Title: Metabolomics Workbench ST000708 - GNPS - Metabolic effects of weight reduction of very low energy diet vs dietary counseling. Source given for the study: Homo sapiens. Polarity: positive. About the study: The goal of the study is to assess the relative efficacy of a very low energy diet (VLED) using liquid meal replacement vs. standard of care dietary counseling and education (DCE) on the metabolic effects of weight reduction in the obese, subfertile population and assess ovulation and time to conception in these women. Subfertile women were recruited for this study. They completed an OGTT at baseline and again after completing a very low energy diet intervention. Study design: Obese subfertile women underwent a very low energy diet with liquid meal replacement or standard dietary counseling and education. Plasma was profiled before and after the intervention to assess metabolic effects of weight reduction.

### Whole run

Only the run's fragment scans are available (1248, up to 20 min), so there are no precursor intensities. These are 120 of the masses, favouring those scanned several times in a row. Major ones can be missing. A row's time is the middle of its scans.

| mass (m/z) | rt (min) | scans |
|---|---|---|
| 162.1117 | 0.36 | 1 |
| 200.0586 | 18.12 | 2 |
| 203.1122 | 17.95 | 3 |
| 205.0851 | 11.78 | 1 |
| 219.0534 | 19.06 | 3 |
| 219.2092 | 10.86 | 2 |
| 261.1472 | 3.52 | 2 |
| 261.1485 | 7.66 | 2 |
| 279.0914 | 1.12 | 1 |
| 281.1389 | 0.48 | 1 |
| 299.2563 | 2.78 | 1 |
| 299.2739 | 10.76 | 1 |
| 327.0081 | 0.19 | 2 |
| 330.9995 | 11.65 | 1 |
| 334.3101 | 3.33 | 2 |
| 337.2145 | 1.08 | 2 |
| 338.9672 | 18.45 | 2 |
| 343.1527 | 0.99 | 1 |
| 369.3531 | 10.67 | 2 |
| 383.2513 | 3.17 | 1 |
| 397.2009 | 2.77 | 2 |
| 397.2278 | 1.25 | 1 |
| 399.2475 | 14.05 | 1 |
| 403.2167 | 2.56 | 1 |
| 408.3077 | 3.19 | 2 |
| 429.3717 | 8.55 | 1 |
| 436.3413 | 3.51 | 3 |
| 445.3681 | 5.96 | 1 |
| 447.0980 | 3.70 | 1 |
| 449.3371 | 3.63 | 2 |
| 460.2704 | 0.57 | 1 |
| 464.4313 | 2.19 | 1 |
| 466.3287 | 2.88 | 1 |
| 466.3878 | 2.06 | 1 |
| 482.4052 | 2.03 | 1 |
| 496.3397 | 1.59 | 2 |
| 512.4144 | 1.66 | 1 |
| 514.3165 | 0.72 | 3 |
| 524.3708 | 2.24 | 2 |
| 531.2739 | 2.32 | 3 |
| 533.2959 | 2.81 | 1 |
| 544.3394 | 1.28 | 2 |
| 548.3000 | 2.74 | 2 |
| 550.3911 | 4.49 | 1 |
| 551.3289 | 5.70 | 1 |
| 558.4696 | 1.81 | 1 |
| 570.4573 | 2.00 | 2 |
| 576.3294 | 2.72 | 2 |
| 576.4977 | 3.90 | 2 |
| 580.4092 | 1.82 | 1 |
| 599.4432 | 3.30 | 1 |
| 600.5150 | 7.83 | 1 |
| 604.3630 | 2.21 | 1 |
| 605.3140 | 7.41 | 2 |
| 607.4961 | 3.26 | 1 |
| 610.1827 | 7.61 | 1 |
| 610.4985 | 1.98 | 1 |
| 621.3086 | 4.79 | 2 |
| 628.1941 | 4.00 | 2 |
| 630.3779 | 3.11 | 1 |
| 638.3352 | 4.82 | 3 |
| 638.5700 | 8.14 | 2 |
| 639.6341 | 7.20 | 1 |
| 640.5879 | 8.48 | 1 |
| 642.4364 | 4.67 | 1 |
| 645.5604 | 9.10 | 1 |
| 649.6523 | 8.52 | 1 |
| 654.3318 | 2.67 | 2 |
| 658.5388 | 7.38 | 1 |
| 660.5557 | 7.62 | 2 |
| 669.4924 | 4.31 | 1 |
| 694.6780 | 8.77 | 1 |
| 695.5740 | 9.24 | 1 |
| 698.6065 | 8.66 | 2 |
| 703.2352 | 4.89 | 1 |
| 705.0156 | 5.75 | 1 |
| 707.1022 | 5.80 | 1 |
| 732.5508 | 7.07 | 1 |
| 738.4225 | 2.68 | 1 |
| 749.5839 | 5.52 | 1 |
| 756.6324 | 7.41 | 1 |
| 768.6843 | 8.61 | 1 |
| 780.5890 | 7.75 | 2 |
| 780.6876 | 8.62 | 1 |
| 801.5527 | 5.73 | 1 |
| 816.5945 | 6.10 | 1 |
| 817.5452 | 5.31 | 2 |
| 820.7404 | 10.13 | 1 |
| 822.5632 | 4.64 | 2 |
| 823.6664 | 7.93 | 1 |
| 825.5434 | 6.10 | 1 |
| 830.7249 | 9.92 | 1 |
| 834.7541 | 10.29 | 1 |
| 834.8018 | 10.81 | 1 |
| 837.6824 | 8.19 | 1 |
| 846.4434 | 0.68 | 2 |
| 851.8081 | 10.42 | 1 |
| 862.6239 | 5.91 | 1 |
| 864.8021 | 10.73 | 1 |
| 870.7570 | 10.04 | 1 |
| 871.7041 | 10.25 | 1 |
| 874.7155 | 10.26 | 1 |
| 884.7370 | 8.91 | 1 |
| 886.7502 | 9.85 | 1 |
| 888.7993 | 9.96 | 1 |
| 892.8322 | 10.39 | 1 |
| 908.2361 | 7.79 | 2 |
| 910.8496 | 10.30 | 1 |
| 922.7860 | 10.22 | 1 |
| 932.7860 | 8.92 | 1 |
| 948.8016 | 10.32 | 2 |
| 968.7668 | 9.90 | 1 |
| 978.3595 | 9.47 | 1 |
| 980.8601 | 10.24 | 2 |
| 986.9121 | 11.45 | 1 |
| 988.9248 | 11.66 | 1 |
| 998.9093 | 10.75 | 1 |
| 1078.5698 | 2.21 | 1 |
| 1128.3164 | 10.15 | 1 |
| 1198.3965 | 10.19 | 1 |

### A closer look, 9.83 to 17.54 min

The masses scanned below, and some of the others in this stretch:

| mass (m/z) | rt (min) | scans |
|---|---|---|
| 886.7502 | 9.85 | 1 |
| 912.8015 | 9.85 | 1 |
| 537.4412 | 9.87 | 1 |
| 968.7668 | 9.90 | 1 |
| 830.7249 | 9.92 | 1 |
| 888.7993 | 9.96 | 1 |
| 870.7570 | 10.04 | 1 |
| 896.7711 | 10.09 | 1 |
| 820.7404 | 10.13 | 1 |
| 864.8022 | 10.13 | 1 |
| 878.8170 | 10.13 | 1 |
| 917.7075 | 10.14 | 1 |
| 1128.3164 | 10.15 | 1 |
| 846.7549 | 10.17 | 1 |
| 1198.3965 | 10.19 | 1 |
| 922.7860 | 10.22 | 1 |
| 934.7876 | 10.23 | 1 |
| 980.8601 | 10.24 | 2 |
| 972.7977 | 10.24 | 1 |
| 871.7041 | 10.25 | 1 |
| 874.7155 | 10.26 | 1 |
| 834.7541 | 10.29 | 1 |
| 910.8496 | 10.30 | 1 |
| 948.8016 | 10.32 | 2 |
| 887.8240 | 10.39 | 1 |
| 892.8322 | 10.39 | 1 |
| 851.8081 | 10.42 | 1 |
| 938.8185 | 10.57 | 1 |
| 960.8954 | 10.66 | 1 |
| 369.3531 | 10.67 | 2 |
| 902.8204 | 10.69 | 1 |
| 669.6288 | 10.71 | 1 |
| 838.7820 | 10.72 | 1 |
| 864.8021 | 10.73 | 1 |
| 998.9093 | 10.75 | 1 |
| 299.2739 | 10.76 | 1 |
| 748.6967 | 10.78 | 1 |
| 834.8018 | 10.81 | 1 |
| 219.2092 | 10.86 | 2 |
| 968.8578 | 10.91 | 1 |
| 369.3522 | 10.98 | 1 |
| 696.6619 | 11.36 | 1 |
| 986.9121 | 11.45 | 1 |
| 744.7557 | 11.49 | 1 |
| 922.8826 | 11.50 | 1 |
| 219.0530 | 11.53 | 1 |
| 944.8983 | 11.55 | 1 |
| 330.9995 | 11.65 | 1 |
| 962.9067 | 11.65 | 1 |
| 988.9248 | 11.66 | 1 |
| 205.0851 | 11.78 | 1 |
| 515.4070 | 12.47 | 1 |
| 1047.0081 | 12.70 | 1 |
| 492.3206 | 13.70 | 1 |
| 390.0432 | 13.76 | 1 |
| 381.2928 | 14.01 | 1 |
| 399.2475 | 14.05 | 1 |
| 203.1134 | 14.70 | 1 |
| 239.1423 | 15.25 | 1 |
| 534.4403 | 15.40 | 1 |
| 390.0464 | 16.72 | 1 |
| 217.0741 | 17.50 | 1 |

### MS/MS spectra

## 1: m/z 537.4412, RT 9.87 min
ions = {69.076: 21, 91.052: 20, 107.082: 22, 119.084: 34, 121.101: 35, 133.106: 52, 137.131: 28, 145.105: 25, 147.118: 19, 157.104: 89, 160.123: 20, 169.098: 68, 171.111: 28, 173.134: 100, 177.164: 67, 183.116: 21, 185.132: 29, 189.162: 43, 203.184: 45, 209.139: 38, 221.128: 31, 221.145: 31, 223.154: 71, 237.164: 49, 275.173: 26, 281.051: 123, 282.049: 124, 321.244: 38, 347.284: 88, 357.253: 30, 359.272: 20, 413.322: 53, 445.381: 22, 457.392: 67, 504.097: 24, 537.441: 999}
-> Tentative composition C35H57N2O2+.

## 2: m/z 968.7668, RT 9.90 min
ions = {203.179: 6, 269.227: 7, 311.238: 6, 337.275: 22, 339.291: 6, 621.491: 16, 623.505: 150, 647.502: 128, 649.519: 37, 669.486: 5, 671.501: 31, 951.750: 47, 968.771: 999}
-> Level 3: TG 60:12 | C63H98O6 | [M+NH4]+.
Fragment ions:
- 968.771 C63H102NO6+ precursor
- 951.750 C63H99O6+ loss of NH3
- 671.501 C45H67O4+
- 649.519 C43H69O4+
- 647.502 C43H67O4+
- 623.505 C41H67O4+
- 621.491 C41H65O4+
- 339.291 C21H39O3+
- 337.275 C21H37O3+
- 311.238 C22H31O+
- 269.227 C20H29+

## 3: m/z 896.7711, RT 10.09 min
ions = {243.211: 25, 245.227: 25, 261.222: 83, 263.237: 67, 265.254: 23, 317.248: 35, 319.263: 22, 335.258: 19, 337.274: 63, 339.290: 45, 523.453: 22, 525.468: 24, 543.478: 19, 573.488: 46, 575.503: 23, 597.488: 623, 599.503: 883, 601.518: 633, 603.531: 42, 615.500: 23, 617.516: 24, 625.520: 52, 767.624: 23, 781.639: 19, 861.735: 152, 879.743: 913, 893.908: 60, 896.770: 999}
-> triacylglycerol; TG 54:6; C57H98O6; [M+NH4]+. Only the total of carbons and double bonds is known.
Fragment ions:
- 896.770 C57H102NO6+ precursor
- 879.743 C57H99O6+ loss of NH3
- 861.735 C57H97O5+ loss of H2O + NH3
- 625.520 C41H69O4+
- 603.531 C39H71O4+
- 601.518 C39H69O4+
- 599.503 C39H67O4+
- 597.488 C39H65O4+
- 573.488 C37H65O4+
- 339.290 C21H39O3+
- 337.274 C21H37O3+
- 263.237 C18H31O+
- 261.222 C18H29O+

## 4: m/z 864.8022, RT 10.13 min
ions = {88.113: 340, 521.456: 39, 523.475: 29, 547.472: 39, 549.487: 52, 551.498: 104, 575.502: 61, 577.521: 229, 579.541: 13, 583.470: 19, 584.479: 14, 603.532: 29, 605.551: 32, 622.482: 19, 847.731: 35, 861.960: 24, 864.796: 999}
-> The ion is C54H106NO6+. Likely class: Glycerolipids.
Fragment ions:
- 864.796 C54H106NO6+ precursor
- 605.551 C39H73O4+
- 577.521 C37H69O4+
- 549.487 C35H65O4+
- 523.475 C33H63O4+
- 521.456 C33H61O4+

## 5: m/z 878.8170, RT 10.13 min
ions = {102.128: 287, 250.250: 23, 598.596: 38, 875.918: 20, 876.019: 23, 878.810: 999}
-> The ion is C55H108NO6+.

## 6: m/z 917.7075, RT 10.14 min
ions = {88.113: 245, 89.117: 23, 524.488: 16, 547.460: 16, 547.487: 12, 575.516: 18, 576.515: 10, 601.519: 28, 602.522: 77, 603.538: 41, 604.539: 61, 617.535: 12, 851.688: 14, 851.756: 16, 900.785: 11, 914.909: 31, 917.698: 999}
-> Appears at about the same time as scan 3, and together they fit one molecule, C57H98O6, as [M+NH4]+ there and [M+K]+ here. The ion is then C57H98KO6+.

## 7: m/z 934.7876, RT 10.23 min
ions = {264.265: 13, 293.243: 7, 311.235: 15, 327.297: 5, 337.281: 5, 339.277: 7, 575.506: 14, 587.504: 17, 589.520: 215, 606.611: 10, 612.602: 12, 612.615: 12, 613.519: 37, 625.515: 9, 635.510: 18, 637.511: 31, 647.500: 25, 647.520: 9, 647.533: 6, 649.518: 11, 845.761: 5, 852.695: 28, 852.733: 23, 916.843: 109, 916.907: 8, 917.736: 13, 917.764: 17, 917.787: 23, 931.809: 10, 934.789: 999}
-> C60H104NO6+; most likely C60H100O6 as [M+NH4]+. No structure assigned. Likely class: Glycerolipids.
Fragment ions:
- 934.789 C60H104NO6+ precursor
- 917.764 C60H101O6+ loss of NH3
- 649.518 C43H69O4+
- 647.520 C40H71O6+
- 647.500 C43H67O4+
- 625.515 C41H69O4+
- 613.519 C40H69O4+
- 589.520 C38H69O4+
- 587.504 C38H67O4+
- 575.506 C37H67O4+
- 311.235 C22H31O+

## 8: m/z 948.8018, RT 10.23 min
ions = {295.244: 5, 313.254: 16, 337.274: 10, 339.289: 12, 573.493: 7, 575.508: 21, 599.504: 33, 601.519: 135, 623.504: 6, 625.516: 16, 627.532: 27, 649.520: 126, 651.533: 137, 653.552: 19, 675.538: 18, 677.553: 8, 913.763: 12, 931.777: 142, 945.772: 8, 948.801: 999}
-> triacylglycerol; TG 58:8; C61H102O6; [M+NH4]+.
Fragment ions:
- 948.801 C61H106NO6+ precursor
- 931.777 C61H103O6+ loss of NH3
- 913.763 C61H101O5+ loss of H2O + NH3
- 677.553 C45H73O4+
- 675.538 C45H71O4+
- 653.552 C43H73O4+
- 651.533 C43H71O4+
- 649.520 C43H69O4+
- 627.532 C41H71O4+
- 625.516 C41H69O4+
- 623.504 C41H67O4+
- 601.519 C39H69O4+
- 599.504 C39H67O4+
- 339.289 C21H39O3+
- 337.274 C21H37O3+
- 313.254 C22H33O+

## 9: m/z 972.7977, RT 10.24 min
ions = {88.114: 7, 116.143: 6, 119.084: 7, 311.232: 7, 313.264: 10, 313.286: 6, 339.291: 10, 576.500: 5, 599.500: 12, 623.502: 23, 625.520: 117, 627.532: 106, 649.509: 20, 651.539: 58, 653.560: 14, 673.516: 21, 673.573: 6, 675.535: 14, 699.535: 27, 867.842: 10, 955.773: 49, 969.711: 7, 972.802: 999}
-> Lipid: TG 60:10 (C63H102O6, [M+NH4]+).
Fragment ions:
- 972.802 C63H106NO6+ precursor
- 955.773 C63H103O6+ loss of NH3
- 699.535 C47H71O4+
- 675.535 C45H71O4+
- 673.573 C43H77O5+
- 673.516 C45H69O4+
- 651.539 C43H71O4+
- 627.532 C41H71O4+
- 625.520 C41H69O4+
- 623.502 C41H67O4+
- 599.500 C39H67O4+
- 576.500 C36H66NO4+
- 339.291 C21H39O3+
- 116.143 C7H18N+

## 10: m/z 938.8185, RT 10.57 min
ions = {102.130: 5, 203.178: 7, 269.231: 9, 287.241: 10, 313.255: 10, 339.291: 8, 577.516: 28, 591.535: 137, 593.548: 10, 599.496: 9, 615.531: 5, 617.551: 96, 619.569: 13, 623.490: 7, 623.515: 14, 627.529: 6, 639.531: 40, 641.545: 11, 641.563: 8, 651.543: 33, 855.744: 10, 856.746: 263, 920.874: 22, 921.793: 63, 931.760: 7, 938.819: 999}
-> The ion is C60H108NO6+. Likely class: Glycerolipids.
Fragment ions:
- 938.819 C60H108NO6+ precursor
- 921.793 C60H105O6+ loss of NH3
- 856.746 C54H98NO6+ loss of C6H10
- 639.531 C42H71O4+
- 619.569 C40H75O4+
- 617.551 C40H73O4+
- 591.535 C38H71O4+
- 577.516 C37H69O4+

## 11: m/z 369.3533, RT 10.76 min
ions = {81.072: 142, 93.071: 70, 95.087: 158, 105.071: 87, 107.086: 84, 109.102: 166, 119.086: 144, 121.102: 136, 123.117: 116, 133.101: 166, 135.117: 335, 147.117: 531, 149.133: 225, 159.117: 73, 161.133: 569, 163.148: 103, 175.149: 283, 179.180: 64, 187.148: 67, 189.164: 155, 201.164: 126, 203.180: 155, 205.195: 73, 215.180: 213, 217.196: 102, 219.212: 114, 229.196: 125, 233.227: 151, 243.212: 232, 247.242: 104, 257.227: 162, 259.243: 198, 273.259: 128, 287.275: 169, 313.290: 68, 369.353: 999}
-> The ion is C27H45+. Likely class: Steroids and steroid derivatives.
Fragment ions:
- 369.353 C27H45+ precursor
- 313.290 C23H37+ loss of C4H8
- 287.275 C21H35+ loss of C6H10
- 273.259 C20H33+ loss of C7H12
- 259.243 C19H31+
- 257.227 C19H29+
- 247.242 C18H31+
- 243.212 C18H27+
- 233.227 C17H29+
- 229.196 C17H25+
- 219.212 C16H27+
- 217.196 C16H25+
- 215.180 C16H23+
- 205.195 C15H25+
- 203.180 C15H23+
- 201.164 C15H21+
- 189.164 C14H21+
- 187.148 C14H19+
- 179.180 C13H23+
- 175.149 C13H19+
- 163.148 C12H19+
- 161.133 C12H17+
- 159.117 C12H15+
- 149.133 C11H17+
- 147.117 C11H15+
- 135.117 C10H15+
- 133.101 C10H13+
- 123.117 C9H15+
- 121.102 C9H13+
- 119.086 C9H11+
- 109.102 C8H13+
- 107.086 C8H11+
- 105.071 C8H9+
- 93.071 C7H9+

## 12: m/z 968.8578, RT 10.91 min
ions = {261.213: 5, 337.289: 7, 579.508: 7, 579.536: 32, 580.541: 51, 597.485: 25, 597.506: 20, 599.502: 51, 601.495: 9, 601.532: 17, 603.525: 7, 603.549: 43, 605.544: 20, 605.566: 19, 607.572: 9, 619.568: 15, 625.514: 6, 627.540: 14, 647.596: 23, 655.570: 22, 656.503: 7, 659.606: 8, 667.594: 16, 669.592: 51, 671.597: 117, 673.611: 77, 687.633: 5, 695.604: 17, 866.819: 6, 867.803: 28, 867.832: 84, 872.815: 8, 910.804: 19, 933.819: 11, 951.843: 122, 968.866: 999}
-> Tentative composition C62H114NO6+. Likely class: Glycerolipids.
Fragment ions:
- 968.866 C62H114NO6+ precursor
- 951.843 C62H111O6+ loss of NH3
- 687.633 C45H83O4+
- 673.611 C44H81O4+
- 671.597 C44H79O4+
- 655.570 C43H75O4+
- 647.596 C42H79O4+
- 627.540 C41H71O4+
- 619.568 C40H75O4+
- 605.566 C43H73O+
- 599.502 C39H67O4+
- 597.506 C36H69O6+
- 597.485 C39H65O4+
- 579.536 C37H71O4+
- 337.289 C25H37+

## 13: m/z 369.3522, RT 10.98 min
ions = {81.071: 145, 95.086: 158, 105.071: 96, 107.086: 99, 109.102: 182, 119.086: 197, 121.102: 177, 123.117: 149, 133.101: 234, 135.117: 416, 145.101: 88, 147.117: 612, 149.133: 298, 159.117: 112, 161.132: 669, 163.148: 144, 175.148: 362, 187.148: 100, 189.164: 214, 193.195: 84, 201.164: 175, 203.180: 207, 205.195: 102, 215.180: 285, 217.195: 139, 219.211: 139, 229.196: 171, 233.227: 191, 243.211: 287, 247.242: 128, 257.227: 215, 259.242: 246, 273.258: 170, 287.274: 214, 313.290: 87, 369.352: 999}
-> The ion is C27H45+. Likely class: Steroids and steroid derivatives.
Fragment ions:
- 369.352 C27H45+ precursor
- 313.290 C23H37+ loss of C4H8
- 287.274 C21H35+ loss of C6H10
- 273.258 C20H33+ loss of C7H12
- 259.242 C19H31+
- 257.227 C19H29+
- 247.242 C18H31+
- 243.211 C18H27+
- 233.227 C17H29+
- 229.196 C17H25+
- 219.211 C16H27+
- 217.195 C16H25+
- 215.180 C16H23+
- 205.195 C15H25+
- 203.180 C15H23+
- 201.164 C15H21+
- 193.195 C14H25+
- 189.164 C14H21+
- 187.148 C14H19+
- 175.148 C13H19+
- 163.148 C12H19+
- 161.132 C12H17+
- 159.117 C12H15+
- 149.133 C11H17+
- 147.117 C11H15+
- 145.101 C11H13+
- 135.117 C10H15+
- 133.101 C10H13+
- 123.117 C9H15+
- 121.102 C9H13+
- 119.086 C9H11+
- 109.102 C8H13+
- 107.086 C8H11+
- 105.071 C8H9+
- 95.086 C7H11+

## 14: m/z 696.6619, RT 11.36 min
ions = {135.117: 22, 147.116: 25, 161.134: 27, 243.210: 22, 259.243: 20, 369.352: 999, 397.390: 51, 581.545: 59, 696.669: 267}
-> Lipid: CE 20:1 (C47H82O2, [M+NH4]+). The chain is known only by its carbons and double bonds.
Fragment ions:
- 696.669 C47H86NO2+ precursor
- 369.352 C27H45+

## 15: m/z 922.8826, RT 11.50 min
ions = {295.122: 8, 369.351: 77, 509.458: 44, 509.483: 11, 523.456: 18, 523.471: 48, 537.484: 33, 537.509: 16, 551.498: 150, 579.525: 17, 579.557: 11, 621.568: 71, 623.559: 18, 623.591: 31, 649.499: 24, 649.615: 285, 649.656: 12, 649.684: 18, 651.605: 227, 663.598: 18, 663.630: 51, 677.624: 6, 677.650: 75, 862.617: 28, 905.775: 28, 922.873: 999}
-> The ion is C58H116NO6+. Likely class: Glycerolipids.
Fragment ions:
- 922.873 C58H116NO6+ precursor
- 677.650 C44H85O4+
- 663.630 C43H83O4+
- 649.684 C44H89O2+
- 649.615 C42H81O4+
- 623.559 C39H75O5+
- 523.471 C33H63O4+
- 509.458 C32H61O4+
- 369.351 C27H45+

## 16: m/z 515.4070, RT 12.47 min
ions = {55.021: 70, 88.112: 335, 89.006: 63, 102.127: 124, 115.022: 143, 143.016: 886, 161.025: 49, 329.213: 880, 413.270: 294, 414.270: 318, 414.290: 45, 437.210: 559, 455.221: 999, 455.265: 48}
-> Low-mass fragments fit 102.127 C6H16N+, 88.112 C5H14N+.

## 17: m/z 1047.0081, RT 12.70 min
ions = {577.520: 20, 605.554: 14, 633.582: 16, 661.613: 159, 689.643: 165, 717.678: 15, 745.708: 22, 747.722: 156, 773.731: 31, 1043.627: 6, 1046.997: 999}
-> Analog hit: TG 60:1 | [M+NH4]+ | delta +56.0626 | +C4H8. So [M+NH4]+ of C67H128O6. The scaffold is a hypothesis.
Fragment ions:
- 1046.997 C67H132NO6+ precursor
- 747.722 C49H95O4+
- 717.678 C47H89O4+
- 661.613 C43H81O4+
- 633.582 C41H77O4+
- 605.554 C39H73O4+
- 577.520 C37H69O4+

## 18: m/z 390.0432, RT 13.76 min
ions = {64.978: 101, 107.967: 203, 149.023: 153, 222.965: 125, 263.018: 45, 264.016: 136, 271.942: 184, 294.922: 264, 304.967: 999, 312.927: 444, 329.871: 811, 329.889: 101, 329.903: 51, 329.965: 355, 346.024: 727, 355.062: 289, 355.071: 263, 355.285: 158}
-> Likely inorganic or metal-containing ion.

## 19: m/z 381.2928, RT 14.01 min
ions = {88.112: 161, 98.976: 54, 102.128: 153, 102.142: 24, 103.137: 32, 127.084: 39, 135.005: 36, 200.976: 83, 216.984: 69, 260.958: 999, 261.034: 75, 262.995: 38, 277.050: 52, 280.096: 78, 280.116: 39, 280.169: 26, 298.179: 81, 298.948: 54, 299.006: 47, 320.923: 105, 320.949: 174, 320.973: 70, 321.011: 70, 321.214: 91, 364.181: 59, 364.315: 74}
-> Low-mass fragments fit 102.128 C6H16N+, 88.112 C5H14N+.

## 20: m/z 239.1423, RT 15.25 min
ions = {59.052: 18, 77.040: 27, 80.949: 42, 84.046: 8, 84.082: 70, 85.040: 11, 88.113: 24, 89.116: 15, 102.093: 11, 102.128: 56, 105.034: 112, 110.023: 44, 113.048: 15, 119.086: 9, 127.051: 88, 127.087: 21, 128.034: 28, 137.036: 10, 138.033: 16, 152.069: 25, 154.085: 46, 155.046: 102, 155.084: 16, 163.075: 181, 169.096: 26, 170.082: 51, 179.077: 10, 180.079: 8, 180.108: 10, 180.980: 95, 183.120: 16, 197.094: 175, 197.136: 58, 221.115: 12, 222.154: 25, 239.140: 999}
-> Low-mass fragments fit 119.086 C9H11+, 102.128 C6H16N+, 88.113 C5H14N+, 77.040 C6H5+.

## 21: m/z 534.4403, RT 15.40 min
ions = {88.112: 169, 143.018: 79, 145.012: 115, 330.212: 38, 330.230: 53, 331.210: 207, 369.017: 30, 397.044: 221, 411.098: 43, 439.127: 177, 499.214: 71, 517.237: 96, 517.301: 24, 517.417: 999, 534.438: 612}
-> Losses from the precursor: NH3 to 517.417. Low-mass fragments fit 88.112 C5H14N+.

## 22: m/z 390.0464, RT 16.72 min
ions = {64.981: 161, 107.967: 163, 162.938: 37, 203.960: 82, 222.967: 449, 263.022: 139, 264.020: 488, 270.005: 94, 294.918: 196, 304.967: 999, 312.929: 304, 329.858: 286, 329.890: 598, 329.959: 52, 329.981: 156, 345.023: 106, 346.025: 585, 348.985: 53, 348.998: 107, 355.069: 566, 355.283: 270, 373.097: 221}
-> Likely inorganic or metal-containing ion.

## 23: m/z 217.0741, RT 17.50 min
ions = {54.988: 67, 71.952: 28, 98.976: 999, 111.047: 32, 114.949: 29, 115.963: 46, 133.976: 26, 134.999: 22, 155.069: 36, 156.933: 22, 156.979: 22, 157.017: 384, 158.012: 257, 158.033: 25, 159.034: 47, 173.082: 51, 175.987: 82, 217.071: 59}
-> Candidate ion formulas, none certain: C9H14ClN2O2+ 0.15.

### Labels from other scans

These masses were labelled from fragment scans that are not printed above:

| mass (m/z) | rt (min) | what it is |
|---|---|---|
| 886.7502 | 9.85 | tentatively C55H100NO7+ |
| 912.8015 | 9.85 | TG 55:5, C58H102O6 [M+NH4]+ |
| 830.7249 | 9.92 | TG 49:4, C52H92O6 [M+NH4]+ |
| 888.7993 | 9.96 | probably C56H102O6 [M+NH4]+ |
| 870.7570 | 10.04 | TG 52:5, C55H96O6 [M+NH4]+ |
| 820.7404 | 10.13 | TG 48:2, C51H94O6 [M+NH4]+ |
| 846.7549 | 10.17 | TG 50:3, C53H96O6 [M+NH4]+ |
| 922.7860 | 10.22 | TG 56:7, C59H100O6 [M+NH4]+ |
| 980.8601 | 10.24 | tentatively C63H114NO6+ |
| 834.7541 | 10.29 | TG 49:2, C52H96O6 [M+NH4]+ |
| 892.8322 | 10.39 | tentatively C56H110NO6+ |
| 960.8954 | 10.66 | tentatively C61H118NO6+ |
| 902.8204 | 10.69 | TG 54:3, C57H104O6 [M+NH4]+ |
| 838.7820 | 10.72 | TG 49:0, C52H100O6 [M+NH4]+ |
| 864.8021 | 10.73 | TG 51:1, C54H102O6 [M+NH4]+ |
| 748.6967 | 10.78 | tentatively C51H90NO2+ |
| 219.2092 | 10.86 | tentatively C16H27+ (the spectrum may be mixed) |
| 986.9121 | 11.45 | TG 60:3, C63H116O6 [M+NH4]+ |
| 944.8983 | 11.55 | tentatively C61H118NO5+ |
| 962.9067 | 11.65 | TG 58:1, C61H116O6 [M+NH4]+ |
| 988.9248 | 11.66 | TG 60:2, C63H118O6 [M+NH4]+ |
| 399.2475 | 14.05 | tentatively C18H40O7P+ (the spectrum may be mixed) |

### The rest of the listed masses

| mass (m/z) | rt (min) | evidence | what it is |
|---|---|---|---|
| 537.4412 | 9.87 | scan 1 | tentatively C35H57N2O2+ |
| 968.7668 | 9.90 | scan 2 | TG 60:12, C63H98O6 [M+NH4]+ |
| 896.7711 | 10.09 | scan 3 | TG 54:6, C57H98O6 [M+NH4]+ |
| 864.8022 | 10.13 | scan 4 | C54H106NO6+ |
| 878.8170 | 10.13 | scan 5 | C55H108NO6+ |
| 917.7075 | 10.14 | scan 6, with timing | probably [M+K]+ of the molecule that gives 896.7711 (TG 54:6) |
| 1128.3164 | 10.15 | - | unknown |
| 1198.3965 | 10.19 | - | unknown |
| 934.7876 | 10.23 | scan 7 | probably C60H100O6 [M+NH4]+ |
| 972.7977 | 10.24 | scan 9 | TG 60:10, C63H102O6 [M+NH4]+ |
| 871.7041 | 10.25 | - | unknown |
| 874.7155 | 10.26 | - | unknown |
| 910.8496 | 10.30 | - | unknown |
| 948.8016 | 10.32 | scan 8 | TG 58:8, C61H102O6 [M+NH4]+ |
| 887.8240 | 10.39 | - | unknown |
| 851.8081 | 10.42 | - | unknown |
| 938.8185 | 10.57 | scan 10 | C60H108NO6+ |
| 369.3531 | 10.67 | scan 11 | C27H45+ |
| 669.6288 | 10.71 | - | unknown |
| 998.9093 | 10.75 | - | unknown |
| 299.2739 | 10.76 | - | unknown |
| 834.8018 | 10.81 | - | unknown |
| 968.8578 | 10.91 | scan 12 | tentatively C62H114NO6+ |
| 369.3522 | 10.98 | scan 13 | C27H45+ |
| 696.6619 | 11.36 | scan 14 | CE 20:1, C47H82O2 [M+NH4]+ |
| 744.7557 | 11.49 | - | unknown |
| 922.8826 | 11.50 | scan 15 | C58H116NO6+ |
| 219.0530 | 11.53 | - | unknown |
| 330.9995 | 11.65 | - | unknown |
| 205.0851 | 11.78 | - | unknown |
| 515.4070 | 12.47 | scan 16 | unknown |
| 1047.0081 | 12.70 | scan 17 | probably C67H128O6 [M+NH4]+ |
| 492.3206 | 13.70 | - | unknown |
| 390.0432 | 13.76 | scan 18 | probably an inorganic or metal-containing ion |
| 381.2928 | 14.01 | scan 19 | unknown |
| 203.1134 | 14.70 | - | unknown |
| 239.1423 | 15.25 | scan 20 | unknown |
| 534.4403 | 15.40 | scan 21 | unknown |
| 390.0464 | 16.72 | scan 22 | probably an inorganic or metal-containing ion |
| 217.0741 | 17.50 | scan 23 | unknown |

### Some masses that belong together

- At 10.09 min, 2 masses probably come from one molecule, TG 54:6 (C57H98O6): 896.7711 [M+NH4]+ and 917.7075 [M+K]+.